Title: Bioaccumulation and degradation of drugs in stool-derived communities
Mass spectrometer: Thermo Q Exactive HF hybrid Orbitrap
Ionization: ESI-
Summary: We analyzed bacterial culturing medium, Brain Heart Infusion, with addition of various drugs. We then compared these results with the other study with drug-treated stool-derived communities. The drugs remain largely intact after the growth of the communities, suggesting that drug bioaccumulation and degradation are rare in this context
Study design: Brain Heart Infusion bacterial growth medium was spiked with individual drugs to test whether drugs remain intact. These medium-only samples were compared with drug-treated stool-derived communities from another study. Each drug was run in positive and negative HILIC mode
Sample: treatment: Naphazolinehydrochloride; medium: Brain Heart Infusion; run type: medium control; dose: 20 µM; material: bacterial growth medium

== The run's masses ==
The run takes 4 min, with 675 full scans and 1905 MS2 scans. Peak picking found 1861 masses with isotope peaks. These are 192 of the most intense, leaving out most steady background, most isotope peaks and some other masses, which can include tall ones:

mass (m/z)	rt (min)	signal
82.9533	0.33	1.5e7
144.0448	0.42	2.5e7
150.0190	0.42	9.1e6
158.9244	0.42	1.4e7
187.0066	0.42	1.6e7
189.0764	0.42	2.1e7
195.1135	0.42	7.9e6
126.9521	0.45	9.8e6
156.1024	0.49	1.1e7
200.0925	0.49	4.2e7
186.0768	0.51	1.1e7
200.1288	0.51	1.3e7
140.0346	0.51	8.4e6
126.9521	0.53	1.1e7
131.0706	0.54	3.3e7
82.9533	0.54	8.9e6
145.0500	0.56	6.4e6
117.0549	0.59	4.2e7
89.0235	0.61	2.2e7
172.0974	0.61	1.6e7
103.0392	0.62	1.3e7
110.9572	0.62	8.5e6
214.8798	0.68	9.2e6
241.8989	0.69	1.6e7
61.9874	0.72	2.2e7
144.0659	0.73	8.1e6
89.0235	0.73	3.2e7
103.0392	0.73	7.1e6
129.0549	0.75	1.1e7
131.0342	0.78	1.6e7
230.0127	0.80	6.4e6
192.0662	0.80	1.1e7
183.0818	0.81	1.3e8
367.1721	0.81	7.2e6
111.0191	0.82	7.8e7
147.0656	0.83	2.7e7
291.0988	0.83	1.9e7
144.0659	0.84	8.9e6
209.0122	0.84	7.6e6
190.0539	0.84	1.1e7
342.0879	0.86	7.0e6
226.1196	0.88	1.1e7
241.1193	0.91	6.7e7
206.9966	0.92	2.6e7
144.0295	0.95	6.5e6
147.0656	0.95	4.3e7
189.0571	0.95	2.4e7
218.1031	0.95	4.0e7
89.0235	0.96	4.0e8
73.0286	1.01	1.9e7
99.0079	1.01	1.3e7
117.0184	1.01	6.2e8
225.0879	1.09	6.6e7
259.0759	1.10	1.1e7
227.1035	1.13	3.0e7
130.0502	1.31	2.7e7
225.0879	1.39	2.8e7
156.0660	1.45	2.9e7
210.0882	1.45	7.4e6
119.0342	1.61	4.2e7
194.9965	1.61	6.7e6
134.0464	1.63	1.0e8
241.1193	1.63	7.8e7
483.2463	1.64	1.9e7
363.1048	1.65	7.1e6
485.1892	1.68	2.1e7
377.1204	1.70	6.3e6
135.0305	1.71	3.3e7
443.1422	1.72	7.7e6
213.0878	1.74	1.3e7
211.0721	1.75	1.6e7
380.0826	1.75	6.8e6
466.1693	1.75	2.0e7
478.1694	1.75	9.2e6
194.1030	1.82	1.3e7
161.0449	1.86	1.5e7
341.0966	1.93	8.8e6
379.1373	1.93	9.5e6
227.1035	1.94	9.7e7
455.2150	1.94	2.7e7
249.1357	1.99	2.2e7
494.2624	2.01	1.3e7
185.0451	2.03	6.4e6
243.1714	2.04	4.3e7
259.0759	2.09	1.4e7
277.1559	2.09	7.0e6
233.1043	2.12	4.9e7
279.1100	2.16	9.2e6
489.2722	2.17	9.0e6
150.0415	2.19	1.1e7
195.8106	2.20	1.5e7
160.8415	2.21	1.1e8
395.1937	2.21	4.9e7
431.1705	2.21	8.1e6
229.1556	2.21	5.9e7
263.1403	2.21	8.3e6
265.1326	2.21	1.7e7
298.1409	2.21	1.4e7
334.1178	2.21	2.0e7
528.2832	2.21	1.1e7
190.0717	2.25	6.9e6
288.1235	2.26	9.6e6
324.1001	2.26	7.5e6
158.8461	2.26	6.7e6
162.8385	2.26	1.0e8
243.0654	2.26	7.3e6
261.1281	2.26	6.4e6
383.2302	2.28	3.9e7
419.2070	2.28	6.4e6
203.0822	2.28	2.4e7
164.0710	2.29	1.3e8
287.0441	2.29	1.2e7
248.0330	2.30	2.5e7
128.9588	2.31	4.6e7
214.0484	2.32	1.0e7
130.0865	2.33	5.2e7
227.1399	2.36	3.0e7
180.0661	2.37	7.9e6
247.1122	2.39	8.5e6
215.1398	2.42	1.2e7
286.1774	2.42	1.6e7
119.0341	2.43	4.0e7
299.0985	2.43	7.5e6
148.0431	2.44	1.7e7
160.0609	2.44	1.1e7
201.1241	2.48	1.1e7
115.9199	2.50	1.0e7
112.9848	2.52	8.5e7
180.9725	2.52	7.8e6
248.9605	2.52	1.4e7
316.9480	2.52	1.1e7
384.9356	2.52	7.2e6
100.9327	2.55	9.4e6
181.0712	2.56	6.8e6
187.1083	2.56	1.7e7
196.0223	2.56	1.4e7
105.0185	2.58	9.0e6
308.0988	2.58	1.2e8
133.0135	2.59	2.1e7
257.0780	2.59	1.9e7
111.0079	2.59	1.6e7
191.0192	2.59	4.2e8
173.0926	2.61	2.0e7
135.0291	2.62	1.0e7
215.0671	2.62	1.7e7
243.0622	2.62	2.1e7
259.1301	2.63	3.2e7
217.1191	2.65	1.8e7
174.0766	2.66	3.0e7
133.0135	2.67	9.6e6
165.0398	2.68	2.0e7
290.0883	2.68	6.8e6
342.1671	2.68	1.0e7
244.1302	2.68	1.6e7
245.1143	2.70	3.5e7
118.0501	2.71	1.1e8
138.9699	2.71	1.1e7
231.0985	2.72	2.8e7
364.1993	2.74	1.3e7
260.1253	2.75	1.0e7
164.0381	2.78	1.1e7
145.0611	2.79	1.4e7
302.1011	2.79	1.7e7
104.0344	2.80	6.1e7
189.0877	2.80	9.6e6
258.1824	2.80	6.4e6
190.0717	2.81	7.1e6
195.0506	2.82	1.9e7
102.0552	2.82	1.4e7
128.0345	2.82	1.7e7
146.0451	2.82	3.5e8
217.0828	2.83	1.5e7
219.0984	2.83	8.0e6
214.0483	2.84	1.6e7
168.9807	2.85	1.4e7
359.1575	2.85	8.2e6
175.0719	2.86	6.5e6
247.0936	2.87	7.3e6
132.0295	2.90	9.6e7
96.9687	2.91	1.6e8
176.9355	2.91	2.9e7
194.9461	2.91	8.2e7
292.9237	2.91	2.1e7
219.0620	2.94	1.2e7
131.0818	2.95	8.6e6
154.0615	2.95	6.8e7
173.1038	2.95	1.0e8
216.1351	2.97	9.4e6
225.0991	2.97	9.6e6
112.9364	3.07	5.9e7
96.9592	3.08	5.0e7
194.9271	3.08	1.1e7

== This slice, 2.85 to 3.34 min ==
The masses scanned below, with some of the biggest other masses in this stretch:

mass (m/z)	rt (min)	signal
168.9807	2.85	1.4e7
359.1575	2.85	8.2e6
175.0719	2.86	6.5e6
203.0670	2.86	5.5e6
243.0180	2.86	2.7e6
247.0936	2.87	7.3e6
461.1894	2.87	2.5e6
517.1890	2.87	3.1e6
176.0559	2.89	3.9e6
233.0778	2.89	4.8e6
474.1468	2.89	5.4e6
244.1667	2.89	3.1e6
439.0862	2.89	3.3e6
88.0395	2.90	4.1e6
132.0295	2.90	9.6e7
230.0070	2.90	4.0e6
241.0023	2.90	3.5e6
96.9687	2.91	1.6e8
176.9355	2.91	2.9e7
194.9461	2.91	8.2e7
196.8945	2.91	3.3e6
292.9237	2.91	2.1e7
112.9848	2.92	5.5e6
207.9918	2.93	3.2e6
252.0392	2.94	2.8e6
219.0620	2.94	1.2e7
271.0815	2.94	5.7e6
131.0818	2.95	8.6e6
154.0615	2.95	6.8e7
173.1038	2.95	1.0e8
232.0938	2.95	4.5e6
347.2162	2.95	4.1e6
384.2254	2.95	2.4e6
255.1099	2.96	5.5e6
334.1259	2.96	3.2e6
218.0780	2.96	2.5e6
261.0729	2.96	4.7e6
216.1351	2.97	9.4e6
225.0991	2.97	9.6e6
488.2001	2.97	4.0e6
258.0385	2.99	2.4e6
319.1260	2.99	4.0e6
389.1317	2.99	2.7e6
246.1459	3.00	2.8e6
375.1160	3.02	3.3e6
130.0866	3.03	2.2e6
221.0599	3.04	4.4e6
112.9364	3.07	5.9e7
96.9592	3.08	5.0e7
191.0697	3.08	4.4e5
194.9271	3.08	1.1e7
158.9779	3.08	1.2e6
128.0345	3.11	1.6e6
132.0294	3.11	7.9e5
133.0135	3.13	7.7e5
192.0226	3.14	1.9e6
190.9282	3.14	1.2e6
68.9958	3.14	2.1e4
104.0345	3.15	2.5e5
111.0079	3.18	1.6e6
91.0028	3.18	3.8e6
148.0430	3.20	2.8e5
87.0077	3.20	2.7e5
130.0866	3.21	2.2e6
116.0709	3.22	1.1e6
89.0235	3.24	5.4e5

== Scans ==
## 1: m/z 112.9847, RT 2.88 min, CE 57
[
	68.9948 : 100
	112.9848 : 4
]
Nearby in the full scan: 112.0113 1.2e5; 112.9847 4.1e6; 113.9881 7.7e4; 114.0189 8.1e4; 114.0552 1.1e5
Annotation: Ion C2F3O2-, likely [M-H]- of C2HF3O2; structure open. This scan alone may not settle the call. Estimated probability 0.90.
Chance of each structure for C2HF3O2 [M-H]-:
  Trifluoroacetic acid, O=C(O)C(F)(F)F (0.43)
  2,2-difluoro-2-hydroxyacetyl fluoride, O=C(F)C(O)(F)F (0.04)
  not listed (0.53)
Peak formulas, by exact mass:
  68.9948 CF3- (loss of CO2)
  112.9848 precursor

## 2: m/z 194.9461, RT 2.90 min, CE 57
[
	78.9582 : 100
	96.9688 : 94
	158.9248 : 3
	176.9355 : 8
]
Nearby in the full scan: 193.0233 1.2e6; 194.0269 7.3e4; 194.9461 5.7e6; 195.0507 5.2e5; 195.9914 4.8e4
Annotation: Likely inorganic or metal-containing ion. Estimated probability 0.80.

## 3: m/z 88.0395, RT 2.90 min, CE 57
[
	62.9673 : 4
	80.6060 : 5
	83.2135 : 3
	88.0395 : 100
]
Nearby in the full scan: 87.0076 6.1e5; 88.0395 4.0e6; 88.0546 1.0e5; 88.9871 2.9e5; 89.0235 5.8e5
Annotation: Best ion formula, uncertain: C3H6NO2-. May be an in-source fragment.

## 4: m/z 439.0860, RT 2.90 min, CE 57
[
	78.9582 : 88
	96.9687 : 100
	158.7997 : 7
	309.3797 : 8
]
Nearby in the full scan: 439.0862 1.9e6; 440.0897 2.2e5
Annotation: Best ion formula, uncertain: C12H24O15P-. This ion alone may not settle the call. Estimated probability 0.76.
Peak formulas, by exact mass:
  78.9582 O3P-
  96.9687 H2O4P-

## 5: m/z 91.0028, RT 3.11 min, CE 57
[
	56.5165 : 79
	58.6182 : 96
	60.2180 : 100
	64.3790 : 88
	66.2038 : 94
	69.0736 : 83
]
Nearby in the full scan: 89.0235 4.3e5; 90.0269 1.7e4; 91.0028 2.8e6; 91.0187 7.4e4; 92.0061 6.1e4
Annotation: Best ion formula, uncertain: C2H3O4-. May be an in-source fragment. Some main peaks are unassigned, so the spectrum may be mixed.

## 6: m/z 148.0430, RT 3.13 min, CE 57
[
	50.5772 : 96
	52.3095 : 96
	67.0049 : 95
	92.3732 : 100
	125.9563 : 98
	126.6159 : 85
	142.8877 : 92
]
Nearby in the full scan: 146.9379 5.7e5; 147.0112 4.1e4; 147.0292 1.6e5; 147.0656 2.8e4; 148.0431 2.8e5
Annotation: Best ion formula, uncertain: C5H10NO2S-. Some main peaks are unassigned, so the spectrum may be mixed.

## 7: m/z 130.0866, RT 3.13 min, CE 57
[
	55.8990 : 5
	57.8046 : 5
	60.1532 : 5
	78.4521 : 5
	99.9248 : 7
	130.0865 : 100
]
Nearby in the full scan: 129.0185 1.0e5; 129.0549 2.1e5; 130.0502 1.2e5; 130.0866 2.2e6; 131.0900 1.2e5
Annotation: Best ion formula, uncertain: C6H12NO2-. This scan alone may not settle the call.

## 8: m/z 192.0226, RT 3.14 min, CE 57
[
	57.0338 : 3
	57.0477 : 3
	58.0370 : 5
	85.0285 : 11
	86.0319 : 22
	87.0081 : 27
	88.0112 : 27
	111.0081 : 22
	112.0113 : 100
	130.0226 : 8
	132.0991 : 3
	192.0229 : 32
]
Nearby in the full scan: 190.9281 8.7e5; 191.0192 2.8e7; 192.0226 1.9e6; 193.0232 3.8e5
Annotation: Ion formula C6H7O7-; adduct and structure open. The selected precursor is its M+1 isotope peak.

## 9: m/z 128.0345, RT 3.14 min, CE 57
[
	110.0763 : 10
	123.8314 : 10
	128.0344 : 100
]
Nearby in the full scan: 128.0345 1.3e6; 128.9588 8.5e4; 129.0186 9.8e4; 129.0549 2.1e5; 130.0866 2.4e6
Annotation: Best ion formula, uncertain: C5H6NO3-. This scan alone may not settle the call.

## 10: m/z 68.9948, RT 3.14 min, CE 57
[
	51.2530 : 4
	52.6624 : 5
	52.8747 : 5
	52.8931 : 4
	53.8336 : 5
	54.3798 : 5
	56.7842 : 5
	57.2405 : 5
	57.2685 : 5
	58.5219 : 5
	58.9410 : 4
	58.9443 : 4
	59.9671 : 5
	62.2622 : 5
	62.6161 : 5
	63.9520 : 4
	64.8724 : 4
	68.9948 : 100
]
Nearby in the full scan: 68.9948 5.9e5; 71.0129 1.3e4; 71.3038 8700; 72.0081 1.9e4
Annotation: Likely inorganic or metal-containing ion. Estimated probability 0.65.

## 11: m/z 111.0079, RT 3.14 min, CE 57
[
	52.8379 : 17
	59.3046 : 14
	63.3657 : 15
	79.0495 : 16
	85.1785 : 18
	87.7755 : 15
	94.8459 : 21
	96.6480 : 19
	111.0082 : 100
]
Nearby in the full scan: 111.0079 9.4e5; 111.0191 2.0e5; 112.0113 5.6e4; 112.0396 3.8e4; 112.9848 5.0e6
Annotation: Ion formula C5H3O3-; adduct and structure open. This scan alone may not settle the call. Some main peaks are unassigned, so the spectrum may be mixed.

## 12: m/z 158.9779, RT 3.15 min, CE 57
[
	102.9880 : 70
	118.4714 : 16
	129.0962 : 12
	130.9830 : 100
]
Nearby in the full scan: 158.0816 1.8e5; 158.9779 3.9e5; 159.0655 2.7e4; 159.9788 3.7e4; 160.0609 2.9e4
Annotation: Reads as magnesium adduct ion (MgC3H3O6-). This scan alone may not settle the call. Estimated probability 0.84.

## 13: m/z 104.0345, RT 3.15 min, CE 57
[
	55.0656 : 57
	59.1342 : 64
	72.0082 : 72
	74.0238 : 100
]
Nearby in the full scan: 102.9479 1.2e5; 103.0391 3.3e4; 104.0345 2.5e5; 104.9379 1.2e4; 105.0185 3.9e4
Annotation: Likely SERINE, NC(CO)C(=O)O (C3H7NO3, [M-H]-). Estimated probability 0.89. Likely class: Carboxylic acids and derivatives.
Chance of each structure for C3H7NO3 [M-H]-:
  SERINE, NC(CO)C(=O)O (0.89)
  not listed (0.11)
Peak formulas, by exact mass:
  72.0082 C2H2NO2- (loss of CH4O)
  74.0238 C2H4NO2- glycinate

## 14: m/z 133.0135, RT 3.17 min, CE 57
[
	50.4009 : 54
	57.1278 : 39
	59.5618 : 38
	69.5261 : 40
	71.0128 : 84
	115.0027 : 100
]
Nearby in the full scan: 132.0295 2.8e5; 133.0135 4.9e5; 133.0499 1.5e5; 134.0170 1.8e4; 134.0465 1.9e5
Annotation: Ion formula C4H5O5-; adduct and structure open. Estimated probability 0.92.
Peak formulas, by exact mass:
  71.0128 C3H3O2- (loss of CH2O3)
  115.0027 C4H3O4- (loss of H2O)

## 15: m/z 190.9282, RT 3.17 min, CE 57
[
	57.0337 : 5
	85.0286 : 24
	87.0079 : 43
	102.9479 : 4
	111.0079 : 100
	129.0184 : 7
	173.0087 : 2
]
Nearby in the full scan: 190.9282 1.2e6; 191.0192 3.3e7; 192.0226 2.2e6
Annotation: Likely inorganic or metal-containing ion. This scan alone may not settle the call. Estimated probability 0.77. The spectrum may be mixed.

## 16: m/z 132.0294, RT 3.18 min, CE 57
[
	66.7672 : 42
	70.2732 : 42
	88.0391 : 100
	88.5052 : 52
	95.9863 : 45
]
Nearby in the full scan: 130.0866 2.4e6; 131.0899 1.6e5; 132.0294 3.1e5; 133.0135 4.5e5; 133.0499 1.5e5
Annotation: Ion formula C4H6NO4-; adduct and structure open. This scan alone may not settle the call.

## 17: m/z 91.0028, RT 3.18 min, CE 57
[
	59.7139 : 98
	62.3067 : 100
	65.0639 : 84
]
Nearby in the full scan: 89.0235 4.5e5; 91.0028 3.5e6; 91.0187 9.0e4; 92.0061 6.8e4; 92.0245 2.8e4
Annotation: Best ion formula, uncertain: C2H3O4-. May be an in-source fragment. Some main peaks are unassigned, so the spectrum may be mixed.

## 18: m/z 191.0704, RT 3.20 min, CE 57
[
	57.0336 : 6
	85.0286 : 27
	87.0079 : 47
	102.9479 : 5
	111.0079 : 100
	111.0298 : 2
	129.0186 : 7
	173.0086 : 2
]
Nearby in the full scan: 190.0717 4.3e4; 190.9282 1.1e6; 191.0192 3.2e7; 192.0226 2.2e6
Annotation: Candidate ion formulas, none certain: C11H11O3- 0.94. The first would be C11H12O3 as [M-H]-. Assuming C11H11O3-: fragment formulas: 111.0079 C5H3O3-, 87.0079 C3H3O3-, 85.0286 C4H5O2-, 57.0336 C3H5O-. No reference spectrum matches. The spectrum may be mixed.

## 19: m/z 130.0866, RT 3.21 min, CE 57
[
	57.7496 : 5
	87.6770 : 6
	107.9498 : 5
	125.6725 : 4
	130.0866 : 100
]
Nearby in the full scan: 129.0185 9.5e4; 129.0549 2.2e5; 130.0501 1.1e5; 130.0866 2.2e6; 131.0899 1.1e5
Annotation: Best ion formula, uncertain: C6H12NO2-. This scan alone may not settle the call.

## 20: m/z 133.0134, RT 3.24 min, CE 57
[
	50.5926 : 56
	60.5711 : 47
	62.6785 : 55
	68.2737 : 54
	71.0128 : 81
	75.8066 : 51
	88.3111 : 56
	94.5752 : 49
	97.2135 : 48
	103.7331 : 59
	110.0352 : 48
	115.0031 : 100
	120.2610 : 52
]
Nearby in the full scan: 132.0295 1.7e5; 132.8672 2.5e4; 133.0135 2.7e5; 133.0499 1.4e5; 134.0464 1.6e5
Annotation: Ion formula C4H5O5-; adduct and structure open. Some main peaks are unassigned, so the spectrum may be mixed.

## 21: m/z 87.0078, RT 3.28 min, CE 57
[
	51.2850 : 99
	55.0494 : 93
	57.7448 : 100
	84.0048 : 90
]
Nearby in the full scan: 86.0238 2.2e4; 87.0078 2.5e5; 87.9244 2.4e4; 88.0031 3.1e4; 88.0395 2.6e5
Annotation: Ion formula C3H3O3-; adduct and structure open. This ion alone may not settle the call. Some main peaks are unassigned, so the spectrum may be mixed.

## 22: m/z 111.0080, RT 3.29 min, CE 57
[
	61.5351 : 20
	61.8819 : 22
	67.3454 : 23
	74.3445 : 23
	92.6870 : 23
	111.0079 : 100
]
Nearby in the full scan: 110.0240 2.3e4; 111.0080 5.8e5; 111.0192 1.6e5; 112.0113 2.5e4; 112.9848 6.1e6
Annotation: Ion formula C5H3O3-; adduct and structure open. This scan alone may not settle the call.

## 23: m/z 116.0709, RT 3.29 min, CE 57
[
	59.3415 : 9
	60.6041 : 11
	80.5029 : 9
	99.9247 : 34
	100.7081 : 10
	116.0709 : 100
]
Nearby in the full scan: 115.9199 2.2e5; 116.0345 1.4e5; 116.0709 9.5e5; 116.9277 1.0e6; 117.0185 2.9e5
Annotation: Ion formula C5H10NO2-; adduct and structure open. This scan alone may not settle the call.

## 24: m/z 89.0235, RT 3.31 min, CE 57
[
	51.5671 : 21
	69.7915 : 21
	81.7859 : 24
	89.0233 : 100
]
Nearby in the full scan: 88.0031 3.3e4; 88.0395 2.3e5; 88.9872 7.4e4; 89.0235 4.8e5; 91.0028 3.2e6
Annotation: Best ion formula, uncertain: C3H5O3-. May be an in-source fragment.

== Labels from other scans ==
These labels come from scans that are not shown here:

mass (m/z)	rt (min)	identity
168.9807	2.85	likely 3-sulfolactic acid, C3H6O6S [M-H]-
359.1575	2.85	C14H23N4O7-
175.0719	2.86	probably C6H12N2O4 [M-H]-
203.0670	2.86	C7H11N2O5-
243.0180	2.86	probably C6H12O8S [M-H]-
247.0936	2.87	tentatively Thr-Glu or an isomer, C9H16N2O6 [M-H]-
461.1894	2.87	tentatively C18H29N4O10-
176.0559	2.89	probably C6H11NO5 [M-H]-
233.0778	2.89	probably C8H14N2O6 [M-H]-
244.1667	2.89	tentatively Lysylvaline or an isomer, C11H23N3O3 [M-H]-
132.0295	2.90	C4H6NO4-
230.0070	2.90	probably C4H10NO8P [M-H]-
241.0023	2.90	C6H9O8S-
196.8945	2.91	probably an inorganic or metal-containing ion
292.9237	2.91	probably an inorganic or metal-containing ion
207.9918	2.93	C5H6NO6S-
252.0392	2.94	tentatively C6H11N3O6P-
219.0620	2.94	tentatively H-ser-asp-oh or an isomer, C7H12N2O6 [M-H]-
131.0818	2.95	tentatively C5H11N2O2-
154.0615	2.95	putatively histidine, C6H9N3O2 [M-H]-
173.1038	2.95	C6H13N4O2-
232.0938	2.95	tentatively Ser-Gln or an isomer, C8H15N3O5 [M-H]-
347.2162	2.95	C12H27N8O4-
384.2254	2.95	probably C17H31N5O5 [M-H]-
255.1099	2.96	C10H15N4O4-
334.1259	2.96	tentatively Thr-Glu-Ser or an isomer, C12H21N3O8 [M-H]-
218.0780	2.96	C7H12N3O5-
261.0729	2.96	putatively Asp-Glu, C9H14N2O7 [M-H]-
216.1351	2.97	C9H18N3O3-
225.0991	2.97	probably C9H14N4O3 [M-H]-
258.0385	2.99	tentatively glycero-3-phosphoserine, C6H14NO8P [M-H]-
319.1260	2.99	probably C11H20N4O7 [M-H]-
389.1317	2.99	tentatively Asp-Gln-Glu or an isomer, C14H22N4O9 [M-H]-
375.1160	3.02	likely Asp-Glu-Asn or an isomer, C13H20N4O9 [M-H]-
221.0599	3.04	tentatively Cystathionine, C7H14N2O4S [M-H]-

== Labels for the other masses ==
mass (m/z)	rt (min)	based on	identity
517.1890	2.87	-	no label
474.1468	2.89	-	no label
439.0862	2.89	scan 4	tentatively C12H24O15P-
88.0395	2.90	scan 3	tentatively C3H6NO2-
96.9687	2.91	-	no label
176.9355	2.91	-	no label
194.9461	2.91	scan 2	probably an inorganic or metal-containing ion
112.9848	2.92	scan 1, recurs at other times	probably C2HF3O2 [M-H]- (perhaps background, or a peak's tail)
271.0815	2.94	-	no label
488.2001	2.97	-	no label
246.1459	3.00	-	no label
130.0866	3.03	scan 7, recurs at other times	tentatively C6H12NO2- (perhaps background, or a peak's tail)
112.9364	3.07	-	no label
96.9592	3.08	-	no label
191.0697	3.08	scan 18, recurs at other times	no label (perhaps background, or a peak's tail)
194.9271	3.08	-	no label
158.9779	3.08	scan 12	probably a magnesium adduct ion
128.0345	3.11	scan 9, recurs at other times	tentatively C5H6NO3- (perhaps background, or a peak's tail)
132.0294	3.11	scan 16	probably C4H6NO4-
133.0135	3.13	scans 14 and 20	C4H5O5-
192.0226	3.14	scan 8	perhaps an isotope peak of C6H7O7-
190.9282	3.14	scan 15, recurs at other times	probably an inorganic or metal-containing ion (perhaps background, or a peak's tail)
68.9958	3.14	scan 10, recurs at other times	probably an inorganic or metal-containing ion (perhaps background, or a peak's tail)
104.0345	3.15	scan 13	likely SERINE, C3H7NO3 [M-H]-
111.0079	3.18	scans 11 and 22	probably C5H3O3- (the spectrum may be mixed)
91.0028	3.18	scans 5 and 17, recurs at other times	tentatively C2H3O4- (the spectrum may be mixed) (perhaps background, or a peak's tail)
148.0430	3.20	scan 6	tentatively C5H10NO2S- (the spectrum may be mixed)
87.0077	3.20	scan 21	probably C3H3O3- (the spectrum may be mixed)
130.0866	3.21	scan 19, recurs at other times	tentatively C6H12NO2- (perhaps background, or a peak's tail)
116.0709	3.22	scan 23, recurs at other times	probably C5H10NO2- (perhaps background, or a peak's tail)
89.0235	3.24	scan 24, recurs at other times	tentatively C3H5O3- (perhaps background, or a peak's tail)